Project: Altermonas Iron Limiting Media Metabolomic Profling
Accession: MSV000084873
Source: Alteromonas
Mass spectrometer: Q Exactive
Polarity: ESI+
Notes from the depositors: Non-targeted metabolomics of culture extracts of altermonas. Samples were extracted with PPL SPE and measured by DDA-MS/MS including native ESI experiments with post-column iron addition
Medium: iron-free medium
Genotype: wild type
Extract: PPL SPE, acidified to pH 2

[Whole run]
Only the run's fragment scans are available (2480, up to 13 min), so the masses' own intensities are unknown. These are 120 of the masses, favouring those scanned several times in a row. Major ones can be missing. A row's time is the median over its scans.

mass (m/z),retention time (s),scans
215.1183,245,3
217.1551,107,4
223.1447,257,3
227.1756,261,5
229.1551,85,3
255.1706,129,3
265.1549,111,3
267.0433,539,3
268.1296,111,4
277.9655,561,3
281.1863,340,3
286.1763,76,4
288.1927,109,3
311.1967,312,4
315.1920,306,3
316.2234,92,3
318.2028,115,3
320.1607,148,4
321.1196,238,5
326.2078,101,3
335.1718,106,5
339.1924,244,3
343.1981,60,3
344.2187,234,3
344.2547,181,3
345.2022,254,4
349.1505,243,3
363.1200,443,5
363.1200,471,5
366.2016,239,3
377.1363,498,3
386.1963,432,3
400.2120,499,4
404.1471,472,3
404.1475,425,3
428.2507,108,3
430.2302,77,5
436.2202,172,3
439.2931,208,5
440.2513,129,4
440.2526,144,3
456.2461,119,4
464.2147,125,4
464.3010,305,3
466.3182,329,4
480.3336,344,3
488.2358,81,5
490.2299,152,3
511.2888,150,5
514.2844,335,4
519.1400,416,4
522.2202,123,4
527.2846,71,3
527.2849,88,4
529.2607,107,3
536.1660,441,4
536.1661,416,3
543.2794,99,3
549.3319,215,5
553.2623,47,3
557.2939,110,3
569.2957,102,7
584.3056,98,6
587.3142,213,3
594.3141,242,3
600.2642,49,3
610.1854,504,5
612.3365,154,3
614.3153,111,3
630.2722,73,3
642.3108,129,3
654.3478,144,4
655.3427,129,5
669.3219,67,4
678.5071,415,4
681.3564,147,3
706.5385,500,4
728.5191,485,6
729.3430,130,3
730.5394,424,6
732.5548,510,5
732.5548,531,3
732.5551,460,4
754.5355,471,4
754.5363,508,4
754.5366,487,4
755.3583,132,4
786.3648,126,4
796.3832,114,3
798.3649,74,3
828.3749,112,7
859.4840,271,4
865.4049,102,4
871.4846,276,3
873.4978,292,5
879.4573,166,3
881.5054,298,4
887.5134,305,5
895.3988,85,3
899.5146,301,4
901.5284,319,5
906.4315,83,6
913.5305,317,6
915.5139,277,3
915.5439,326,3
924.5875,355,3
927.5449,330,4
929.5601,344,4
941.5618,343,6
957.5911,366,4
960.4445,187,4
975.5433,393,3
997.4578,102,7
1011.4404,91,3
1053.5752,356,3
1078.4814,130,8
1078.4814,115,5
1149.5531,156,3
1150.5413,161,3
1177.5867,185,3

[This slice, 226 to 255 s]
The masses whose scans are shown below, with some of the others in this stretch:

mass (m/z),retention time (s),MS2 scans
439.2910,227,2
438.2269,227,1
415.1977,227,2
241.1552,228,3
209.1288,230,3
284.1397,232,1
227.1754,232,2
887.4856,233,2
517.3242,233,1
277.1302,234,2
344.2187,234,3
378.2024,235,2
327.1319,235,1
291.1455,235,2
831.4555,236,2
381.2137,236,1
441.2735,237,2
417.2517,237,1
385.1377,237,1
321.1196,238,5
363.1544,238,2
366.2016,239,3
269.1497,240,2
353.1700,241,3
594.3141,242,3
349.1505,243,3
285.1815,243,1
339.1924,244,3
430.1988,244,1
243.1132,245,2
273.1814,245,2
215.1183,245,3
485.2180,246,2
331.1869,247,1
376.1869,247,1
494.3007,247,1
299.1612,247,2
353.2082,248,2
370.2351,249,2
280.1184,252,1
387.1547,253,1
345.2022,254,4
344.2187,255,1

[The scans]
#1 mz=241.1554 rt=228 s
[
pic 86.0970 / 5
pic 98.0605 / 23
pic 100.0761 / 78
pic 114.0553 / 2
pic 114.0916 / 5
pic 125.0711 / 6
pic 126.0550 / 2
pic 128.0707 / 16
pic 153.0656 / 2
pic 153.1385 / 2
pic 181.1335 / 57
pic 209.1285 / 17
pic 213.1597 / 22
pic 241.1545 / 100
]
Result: Likely formula C12H20N2O3 ([M+H]+, ion C12H21N2O3+).
Annotated peaks:
241.1545 C12H21N2O3+ (precursor)
213.1597 C11H21N2O2+ (loss of CO)
209.1285 C11H17N2O2+ (loss of CH4O)
181.1335 C10H17N2O+ (loss of C2H4O2)
128.0707 C6H10NO2+
125.0711 C6H9N2O+
114.0916 C6H12NO+
100.0761 C5H10NO+
98.0605 C5H8NO+
86.0970 C5H12N+
Possible structures for C12H20N2O3 [M+H]+ (probability):
Gallaecimonamide B, COC12CCCN1C(=O)C(CC(C)C)NC2=O 21%
Methylcordysinin A, COC1CCC2C(=O)NC(CC(C)C)C(=O)N12 13%
something else 66%

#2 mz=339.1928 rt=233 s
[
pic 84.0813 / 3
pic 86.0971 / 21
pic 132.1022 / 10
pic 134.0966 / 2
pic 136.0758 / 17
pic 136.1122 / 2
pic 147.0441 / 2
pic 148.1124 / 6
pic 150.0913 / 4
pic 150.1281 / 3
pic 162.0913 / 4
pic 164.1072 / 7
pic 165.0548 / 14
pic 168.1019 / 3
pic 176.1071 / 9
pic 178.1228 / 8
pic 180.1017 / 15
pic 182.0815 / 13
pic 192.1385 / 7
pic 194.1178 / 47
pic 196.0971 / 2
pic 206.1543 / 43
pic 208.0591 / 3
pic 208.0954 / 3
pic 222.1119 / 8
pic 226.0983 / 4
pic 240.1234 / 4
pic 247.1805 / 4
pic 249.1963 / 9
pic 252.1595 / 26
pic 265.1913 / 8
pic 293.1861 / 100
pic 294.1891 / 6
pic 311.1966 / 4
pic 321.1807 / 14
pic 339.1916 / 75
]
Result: Likely formula C17H26N2O5 ([M+H]+, ion C17H27N2O5+). Likely class: Carboxylic acids and derivatives.
Annotated peaks:
339.1916 C17H27N2O5+ (precursor)
321.1807 C17H25N2O4+ (loss of H2O)
293.1861 C16H25N2O3+ (loss of CH2O2)
265.1913 C15H25N2O2+ (loss of C2H2O3)
252.1595 C14H22NO3+ (loss of C3H5NO2)
249.1963 C15H25N2O+ (loss of C2H2O4)
247.1805 C15H23N2O+ (loss of C2H4O4)
222.1119 C12H16NO3+
206.1543 C13H20NO+
194.1178 C11H16NO2+
192.1385 C12H18NO+
182.0815 C9H12NO3+
180.1017 C10H14NO2+
178.1228 C11H16NO+
176.1071 C11H14NO+
165.0548 C9H9O3+
164.1072 C10H14NO+
148.1124 C10H14N+
136.0758 C8H10NO+
132.1022 C6H14NO2+
86.0971 C5H12N+

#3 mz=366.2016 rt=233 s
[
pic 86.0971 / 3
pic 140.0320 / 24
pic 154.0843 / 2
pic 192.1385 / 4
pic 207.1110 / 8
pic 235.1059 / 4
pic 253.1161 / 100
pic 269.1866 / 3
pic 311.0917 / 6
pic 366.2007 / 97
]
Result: Likely formula C16H29N3O5 ([M+Na]+, ion C16H29N3NaO5+).
Annotated peaks:
366.2007 C16H29N3NaO5+ (precursor)
253.1161 C10H18N2NaO4+
207.1110 C9H16N2NaO2+
192.1385 C12H18NO+
140.0320 C4H7NNaO3+

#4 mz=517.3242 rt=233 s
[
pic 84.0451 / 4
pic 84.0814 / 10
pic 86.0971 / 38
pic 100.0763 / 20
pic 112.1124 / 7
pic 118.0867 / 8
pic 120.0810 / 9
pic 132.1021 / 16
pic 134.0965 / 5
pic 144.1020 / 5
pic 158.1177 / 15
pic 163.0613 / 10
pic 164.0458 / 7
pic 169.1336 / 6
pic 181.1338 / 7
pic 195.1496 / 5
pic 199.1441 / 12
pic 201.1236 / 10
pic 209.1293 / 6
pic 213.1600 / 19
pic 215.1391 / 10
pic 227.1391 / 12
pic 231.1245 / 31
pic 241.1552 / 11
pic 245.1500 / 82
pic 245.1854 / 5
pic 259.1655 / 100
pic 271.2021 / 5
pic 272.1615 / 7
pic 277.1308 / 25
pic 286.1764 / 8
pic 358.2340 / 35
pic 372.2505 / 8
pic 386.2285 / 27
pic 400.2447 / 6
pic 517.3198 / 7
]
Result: Possibly a dimer of the ion at 259.1655. By mass alone: 134.0965 C9H12N+, 120.0810 C8H10N+, 118.0867 C5H12NO2+, 112.1124 C7H14N+, 100.0763 C5H10NO+, 86.0971 C5H12N+, 84.0814 C5H10N+. Possible markers: 86.0971 (leucine or isoleucine immonium). Ranked ion formulas (unconfirmed): C24H45N4O8+ 0.17. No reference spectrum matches.

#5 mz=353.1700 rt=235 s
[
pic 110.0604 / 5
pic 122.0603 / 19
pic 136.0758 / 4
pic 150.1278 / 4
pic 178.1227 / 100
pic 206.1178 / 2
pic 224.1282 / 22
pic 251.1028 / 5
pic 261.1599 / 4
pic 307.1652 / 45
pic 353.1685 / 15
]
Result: Likely formula C17H24N2O6 ([M+H]+, ion C17H25N2O6+). Likely class: Carboxylic acids and derivatives.
Annotated peaks:
353.1685 C17H25N2O6+ (precursor)
307.1652 C16H23N2O4+ (loss of CH2O2)
251.1028 C12H15N2O4+
224.1282 C12H18NO3+
178.1227 C11H16NO+
150.1278 C10H16N+
136.0758 C8H10NO+
122.0603 C7H8NO+
110.0604 C6H8NO+

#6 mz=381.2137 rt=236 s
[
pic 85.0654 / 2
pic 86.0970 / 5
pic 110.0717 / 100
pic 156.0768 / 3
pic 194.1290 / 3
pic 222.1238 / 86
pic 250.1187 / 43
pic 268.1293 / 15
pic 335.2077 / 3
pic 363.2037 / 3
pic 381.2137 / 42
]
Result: Likely formula C18H28N4O5 ([M+H]+, ion C18H29N4O5+). Likely class: Carboxylic acids and derivatives.
Annotated peaks:
381.2137 C18H29N4O5+ (precursor)
268.1293 C12H18N3O4+
250.1187 C12H16N3O3+
222.1238 C11H16N3O2+
110.0717 C5H8N3+
86.0970 C5H12N+

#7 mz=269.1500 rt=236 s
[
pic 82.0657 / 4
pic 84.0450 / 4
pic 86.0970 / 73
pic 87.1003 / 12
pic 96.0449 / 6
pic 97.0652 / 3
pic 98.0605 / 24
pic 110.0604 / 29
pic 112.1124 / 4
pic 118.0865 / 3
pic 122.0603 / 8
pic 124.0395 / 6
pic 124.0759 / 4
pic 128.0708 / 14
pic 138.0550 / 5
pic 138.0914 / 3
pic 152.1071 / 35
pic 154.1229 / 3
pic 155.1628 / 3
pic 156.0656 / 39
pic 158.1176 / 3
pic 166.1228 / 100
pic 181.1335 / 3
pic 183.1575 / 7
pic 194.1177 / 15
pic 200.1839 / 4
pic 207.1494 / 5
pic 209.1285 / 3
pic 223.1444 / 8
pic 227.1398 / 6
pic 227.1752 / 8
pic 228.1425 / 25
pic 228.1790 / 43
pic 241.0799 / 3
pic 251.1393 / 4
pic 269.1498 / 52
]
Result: Likely formula C13H20N2O4 ([M+H]+, ion C13H21N2O4+). A better scan would help confirm this.
Annotated peaks:
269.1498 C13H21N2O4+ (precursor)
227.1398 C11H19N2O3+ (loss of C2H2O)
223.1444 C12H19N2O2+ (loss of CH2O2)
207.1494 C12H19N2O+ (loss of CH2O3)
194.1177 C11H16NO2+ (loss of C2H5NO2)
166.1228 C10H16NO+
156.0656 C7H10NO3+
152.1071 C9H14NO+
138.0550 C7H8NO2+
128.0708 C6H10NO2+
124.0395 C6H6NO2+
122.0603 C7H8NO+
110.0604 C6H8NO+
98.0605 C5H8NO+
96.0449 C5H6NO+
86.0970 C5H12N+
82.0657 C5H8N+

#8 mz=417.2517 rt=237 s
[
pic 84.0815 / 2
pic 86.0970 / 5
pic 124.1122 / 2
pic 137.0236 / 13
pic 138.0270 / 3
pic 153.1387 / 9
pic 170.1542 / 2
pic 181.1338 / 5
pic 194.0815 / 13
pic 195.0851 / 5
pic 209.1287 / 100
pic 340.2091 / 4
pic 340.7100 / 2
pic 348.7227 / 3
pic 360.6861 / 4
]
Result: Possibly a dimer of the ion at 209.1287. By mass alone: 153.1387 C9H17N2+, 86.0970 C5H12N+. Formula: undetermined. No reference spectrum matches.

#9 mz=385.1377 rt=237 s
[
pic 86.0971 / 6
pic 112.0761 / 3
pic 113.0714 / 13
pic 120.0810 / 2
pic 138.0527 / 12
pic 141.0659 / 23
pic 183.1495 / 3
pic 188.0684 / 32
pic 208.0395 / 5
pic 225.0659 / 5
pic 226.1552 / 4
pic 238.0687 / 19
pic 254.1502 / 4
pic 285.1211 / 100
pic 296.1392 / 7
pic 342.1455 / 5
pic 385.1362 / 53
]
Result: Likely formula C18H22N2O6 ([M+Na]+, ion C18H22N2NaO6+). Likely class: Carboxylic acids and derivatives. Another ion of the same compound would help confirm this.
Annotated peaks:
385.1362 C18H22N2NaO6+ (precursor)
285.1211 C14H18N2NaO3+
238.0687 C9H13NNaO5+
225.0659 C13H9N2O2+
188.0684 C9H11NNaO2+
141.0659 C6H9N2O2+
138.0527 C5H9NNaO2+
113.0714 C5H9N2O+
86.0971 C5H12N+

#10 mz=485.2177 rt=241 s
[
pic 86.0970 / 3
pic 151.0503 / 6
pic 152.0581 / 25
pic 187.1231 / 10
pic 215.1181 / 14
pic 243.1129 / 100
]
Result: Composition C28H29N4O4+; not identified further.
Annotated peaks:
243.1129 C14H15N2O2+
215.1181 C13H15N2O+
187.1231 C12H15N2+
152.0581 C7H8N2O2+•
151.0503 C7H7N2O2+

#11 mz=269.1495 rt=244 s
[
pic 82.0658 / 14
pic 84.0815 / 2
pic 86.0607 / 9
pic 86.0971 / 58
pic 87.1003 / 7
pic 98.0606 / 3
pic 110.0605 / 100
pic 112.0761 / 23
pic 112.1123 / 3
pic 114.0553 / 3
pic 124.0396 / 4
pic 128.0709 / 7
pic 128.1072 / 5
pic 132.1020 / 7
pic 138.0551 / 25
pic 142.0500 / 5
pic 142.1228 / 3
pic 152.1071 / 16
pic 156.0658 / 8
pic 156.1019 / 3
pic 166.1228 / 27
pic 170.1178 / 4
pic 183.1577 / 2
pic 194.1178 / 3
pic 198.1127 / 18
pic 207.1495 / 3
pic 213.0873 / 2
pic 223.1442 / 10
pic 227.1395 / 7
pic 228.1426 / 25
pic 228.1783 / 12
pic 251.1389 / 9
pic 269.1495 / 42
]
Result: Likely formula C13H20N2O4 ([M+H]+, ion C13H21N2O4+). Likely class: Carboxylic acids and derivatives.
Annotated peaks:
269.1495 C13H21N2O4+ (precursor)
251.1389 C13H19N2O3+ (loss of H2O)
227.1395 C11H19N2O3+ (loss of C2H2O)
223.1442 C12H19N2O2+ (loss of CH2O2)
198.1127 C10H16NO3+ (loss of C3H5NO)
170.1178 C9H16NO2+ (loss of C4H5NO2)
166.1228 C10H16NO+
156.0658 C7H10NO3+
152.1071 C9H14NO+
142.0500 C6H8NO3+
138.0551 C7H8NO2+
132.1020 C6H14NO2+
128.1072 C7H14NO+
128.0709 C6H10NO2+
112.0761 C6H10NO+
110.0605 C6H8NO+
86.0971 C5H12N+
86.0607 C4H8NO+
82.0658 C5H8N+

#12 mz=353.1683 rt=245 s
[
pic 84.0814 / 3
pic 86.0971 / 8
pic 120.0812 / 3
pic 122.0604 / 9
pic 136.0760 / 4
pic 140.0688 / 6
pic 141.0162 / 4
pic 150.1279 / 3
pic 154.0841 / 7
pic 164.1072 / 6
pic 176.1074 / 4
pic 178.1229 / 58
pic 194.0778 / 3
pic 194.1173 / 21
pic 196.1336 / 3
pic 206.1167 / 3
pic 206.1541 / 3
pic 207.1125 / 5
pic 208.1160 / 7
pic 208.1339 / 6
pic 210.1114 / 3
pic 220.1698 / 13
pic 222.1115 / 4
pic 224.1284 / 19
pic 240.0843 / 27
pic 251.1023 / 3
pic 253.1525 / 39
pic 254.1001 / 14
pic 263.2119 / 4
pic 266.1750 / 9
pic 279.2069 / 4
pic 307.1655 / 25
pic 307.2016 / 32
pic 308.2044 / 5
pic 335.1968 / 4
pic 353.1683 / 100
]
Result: Composition C15H26N2NaO6+; not identified further. Another ion of the same compound would help confirm this.
Annotated peaks:
353.1683 C15H26N2NaO6+ (precursor)
266.1750 C15H24NO3+ (loss of H2NNaO3)
254.1001 C10H17NNaO5+ (loss of C5H9NO)
253.1525 C11H22N2NaO3+
251.1023 C12H15N2O4+
240.0843 C9H15NNaO5+
224.1284 C12H18NO3+
222.1115 C10H17NNaO3+
220.1698 C14H22NO+
210.1114 C9H17NNaO3+
208.1339 C12H18NO2+
207.1125 C11H15N2O2+
206.1541 C13H20NO+
196.1336 C11H18NO2+
194.1173 C11H16NO2+
178.1229 C11H16NO+
176.1074 C11H14NO+
164.1072 C10H14NO+
154.0841 C6H13NNaO2+
150.1279 C10H16N+
141.0162 C4H6NaO4+
140.0688 C5H11NNaO2+
136.0760 C8H10NO+
122.0604 C7H8NO+
120.0812 C8H10N+
86.0971 C5H12N+
84.0814 C5H10N+

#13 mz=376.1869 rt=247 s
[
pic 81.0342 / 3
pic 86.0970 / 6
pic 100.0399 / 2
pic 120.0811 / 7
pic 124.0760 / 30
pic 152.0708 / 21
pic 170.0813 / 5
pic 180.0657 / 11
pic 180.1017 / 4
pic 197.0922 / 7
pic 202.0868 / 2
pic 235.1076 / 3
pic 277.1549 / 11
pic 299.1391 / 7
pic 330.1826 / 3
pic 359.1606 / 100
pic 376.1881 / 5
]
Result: Likely formula C19H25N3O5 ([M+H]+, ion C19H26N3O5+).
Annotated peaks:
376.1881 C19H26N3O5+ (precursor)
359.1606 C19H23N2O5+ (loss of NH3)
299.1391 C17H19N2O3+ (loss of C2H7NO2)
277.1549 C15H21N2O3+ (loss of C4H5NO2)
197.0922 C9H13N2O3+
180.1017 C10H14NO2+
180.0657 C9H10NO3+
170.0813 C8H12NO3+
152.0708 C8H10NO2+
124.0760 C7H10NO+
120.0811 C8H10N+
86.0970 C5H12N+
Possible structures for C19H25N3O5 [M+H]+ (probability):
COC(=O)C(Cc1ccccc1)NC(=O)C1CCCN1C(=O)CCC(N)=O (in silico) 12%
something else 88%

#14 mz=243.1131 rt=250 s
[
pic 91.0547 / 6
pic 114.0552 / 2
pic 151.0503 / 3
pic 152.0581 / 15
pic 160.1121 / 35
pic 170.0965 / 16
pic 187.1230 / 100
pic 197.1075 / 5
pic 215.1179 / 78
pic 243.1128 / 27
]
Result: Composition C14H15N2O2+; not identified further.
Annotated peaks:
243.1128 C14H15N2O2+ (precursor)
215.1179 C13H15N2O+ (loss of CO)
197.1075 C13H13N2+ (loss of CH2O2)
187.1230 C12H15N2+ (loss of C2O2)
170.0965 C12H12N+ (loss of C2H3NO2)
160.1121 C11H14N+ (loss of C3HNO2)
152.0581 C7H8N2O2+•
91.0547 C7H7+

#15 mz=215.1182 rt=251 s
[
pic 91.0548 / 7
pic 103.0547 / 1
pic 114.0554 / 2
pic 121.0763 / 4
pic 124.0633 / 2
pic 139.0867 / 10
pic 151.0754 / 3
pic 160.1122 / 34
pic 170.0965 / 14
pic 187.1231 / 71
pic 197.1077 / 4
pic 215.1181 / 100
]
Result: Composition C13H15N2O+; not identified further.
Annotated peaks:
215.1181 C13H15N2O+ (precursor)
197.1077 C13H13N2+ (loss of H2O)
187.1231 C12H15N2+ (loss of CO)
170.0965 C12H12N+ (loss of CH3NO)
160.1122 C11H14N+ (loss of C2HNO)
139.0867 C7H11N2O+ (loss of C6H4)
121.0763 C7H9N2+ (loss of C6H6O)
91.0548 C7H7+

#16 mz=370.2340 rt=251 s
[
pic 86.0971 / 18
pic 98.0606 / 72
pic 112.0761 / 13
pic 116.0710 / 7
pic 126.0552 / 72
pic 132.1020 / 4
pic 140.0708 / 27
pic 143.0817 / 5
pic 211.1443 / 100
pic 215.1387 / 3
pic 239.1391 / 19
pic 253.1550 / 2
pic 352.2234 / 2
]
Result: Likely formula C18H31N3O5 ([M+H]+, ion C18H32N3O5+). Likely class: Carboxylic acids and derivatives.
Annotated peaks:
239.1391 C12H19N2O3+
211.1443 C11H19N2O2+
143.0817 C6H11N2O2+
140.0708 C7H10NO2+
132.1020 C6H14NO2+
126.0552 C6H8NO2+
116.0710 C5H10NO2+
112.0761 C6H10NO+
98.0606 C5H8NO+
86.0971 C5H12N+
Possible structures for C18H31N3O5 [M+H]+ (probability):
CCC(C)C(NC(=O)C1CCCN1C=O)C(=O)NC(CC(C)C)C(=O)O (in silico) 6%
CCC(C)C(NC(=O)C(NC(=O)C1CCCN1C=O)C(C)CC)C(=O)O (in silico) 6%
something else 88%

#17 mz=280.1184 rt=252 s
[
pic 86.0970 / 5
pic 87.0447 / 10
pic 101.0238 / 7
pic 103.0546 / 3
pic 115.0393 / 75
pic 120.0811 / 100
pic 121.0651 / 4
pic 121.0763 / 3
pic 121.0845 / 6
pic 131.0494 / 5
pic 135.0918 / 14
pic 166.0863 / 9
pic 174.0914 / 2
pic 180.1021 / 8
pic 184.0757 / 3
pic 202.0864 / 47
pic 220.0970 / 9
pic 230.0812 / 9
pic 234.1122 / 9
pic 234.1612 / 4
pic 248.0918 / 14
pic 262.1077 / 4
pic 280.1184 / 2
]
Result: Likely formula C14H17NO5 ([M+H]+, ion C14H18NO5+). Likely class: Carboxylic acids and derivatives.
Annotated peaks:
280.1184 C14H18NO5+ (precursor)
262.1077 C14H16NO4+ (loss of H2O)
248.0918 C13H14NO4+ (loss of CH4O)
234.1122 C13H16NO3+ (loss of CH2O2)
230.0812 C13H12NO3+
220.0970 C12H14NO3+ (loss of C2H4O2)
202.0864 C12H12NO2+ (loss of C2H6O3)
180.1021 C10H14NO2+
166.0863 C9H12NO2+
131.0494 C9H7O+
120.0811 C8H10N+
115.0393 C5H7O3+
101.0238 C4H5O3+
87.0447 C4H7O2+
86.0970 C5H12N+
Possible structures for C14H17NO5 [M+H]+ (probability):
2-[(4-methoxy-4-oxobutanoyl)amino]-3-phenylpropanoic acid, COC(=O)CCC(=O)NC(Cc1ccccc1)C(=O)O (in silico) 19%
something else 81%

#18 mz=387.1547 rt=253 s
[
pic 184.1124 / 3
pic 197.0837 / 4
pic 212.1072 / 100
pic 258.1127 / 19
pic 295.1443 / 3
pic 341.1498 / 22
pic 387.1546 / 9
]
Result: Likely formula C20H22N2O6 ([M+H]+, ion C20H23N2O6+).
Annotated peaks:
387.1546 C20H23N2O6+ (precursor)
341.1498 C19H21N2O4+ (loss of CH2O2)
258.1127 C15H16NO3+
212.1072 C14H14NO+
Possible structures for C20H22N2O6 [M+H]+ (probability):
Cc1ccc(C(=O)c2ccc(CC(=O)NC(CCC(=O)O)C(=O)O)n2C)cc1 45%
something else 55%

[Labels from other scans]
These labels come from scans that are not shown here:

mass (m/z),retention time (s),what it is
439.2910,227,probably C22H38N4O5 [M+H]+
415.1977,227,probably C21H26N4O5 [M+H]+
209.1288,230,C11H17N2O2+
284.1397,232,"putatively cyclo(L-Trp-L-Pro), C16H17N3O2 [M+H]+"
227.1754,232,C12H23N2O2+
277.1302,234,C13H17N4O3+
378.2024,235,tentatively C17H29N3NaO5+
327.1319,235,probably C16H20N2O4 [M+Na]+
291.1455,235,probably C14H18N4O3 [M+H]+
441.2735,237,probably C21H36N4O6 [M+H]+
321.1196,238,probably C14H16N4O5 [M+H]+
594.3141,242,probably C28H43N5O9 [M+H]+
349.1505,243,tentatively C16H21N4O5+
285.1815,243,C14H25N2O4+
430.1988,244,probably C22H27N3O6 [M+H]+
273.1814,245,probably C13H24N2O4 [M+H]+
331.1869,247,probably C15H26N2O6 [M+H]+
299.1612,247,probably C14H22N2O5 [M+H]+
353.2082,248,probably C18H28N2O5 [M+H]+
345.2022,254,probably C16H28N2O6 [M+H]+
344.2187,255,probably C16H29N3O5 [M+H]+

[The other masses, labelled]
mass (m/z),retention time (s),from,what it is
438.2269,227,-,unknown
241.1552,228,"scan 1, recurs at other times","probably C12H20N2O3 [M+H]+ (perhaps background, or a peak's tail)"
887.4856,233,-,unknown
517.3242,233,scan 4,unknown
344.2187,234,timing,probably [M+H]+ of the molecule that gives 366.2016 (C16H29N3O5)
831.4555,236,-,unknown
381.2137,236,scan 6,probably C18H28N4O5 [M+H]+
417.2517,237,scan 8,unknown
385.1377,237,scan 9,probably C18H22N2O6 [M+Na]+
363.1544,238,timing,probably [M+H]+ of the molecule that gives 385.1377 (C18H22N2O6)
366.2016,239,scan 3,probably C16H29N3O5 [M+Na]+
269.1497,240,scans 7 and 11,probably C13H20N2O4 [M+H]+
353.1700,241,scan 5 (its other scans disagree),probably C17H24N2O6 [M+H]+
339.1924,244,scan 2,probably C17H26N2O5 [M+H]+
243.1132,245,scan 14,C14H15N2O2+
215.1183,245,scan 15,C13H15N2O+
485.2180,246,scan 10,C28H29N4O4+
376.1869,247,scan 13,probably C19H25N3O5 [M+H]+
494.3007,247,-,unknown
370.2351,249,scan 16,probably C18H31N3O5 [M+H]+
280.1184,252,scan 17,probably C14H17NO5 [M+H]+
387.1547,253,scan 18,probably C20H22N2O6 [M+H]+

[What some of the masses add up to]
- At 237 s, 2 masses probably come from one molecule, C18H22N2O6: 385.1377 [M+Na]+ and 363.1544 [M+H]+.
- At 239 s, 2 masses probably come from one molecule, C16H29N3O5: 366.2016 [M+Na]+ and 344.2187 [M+H]+.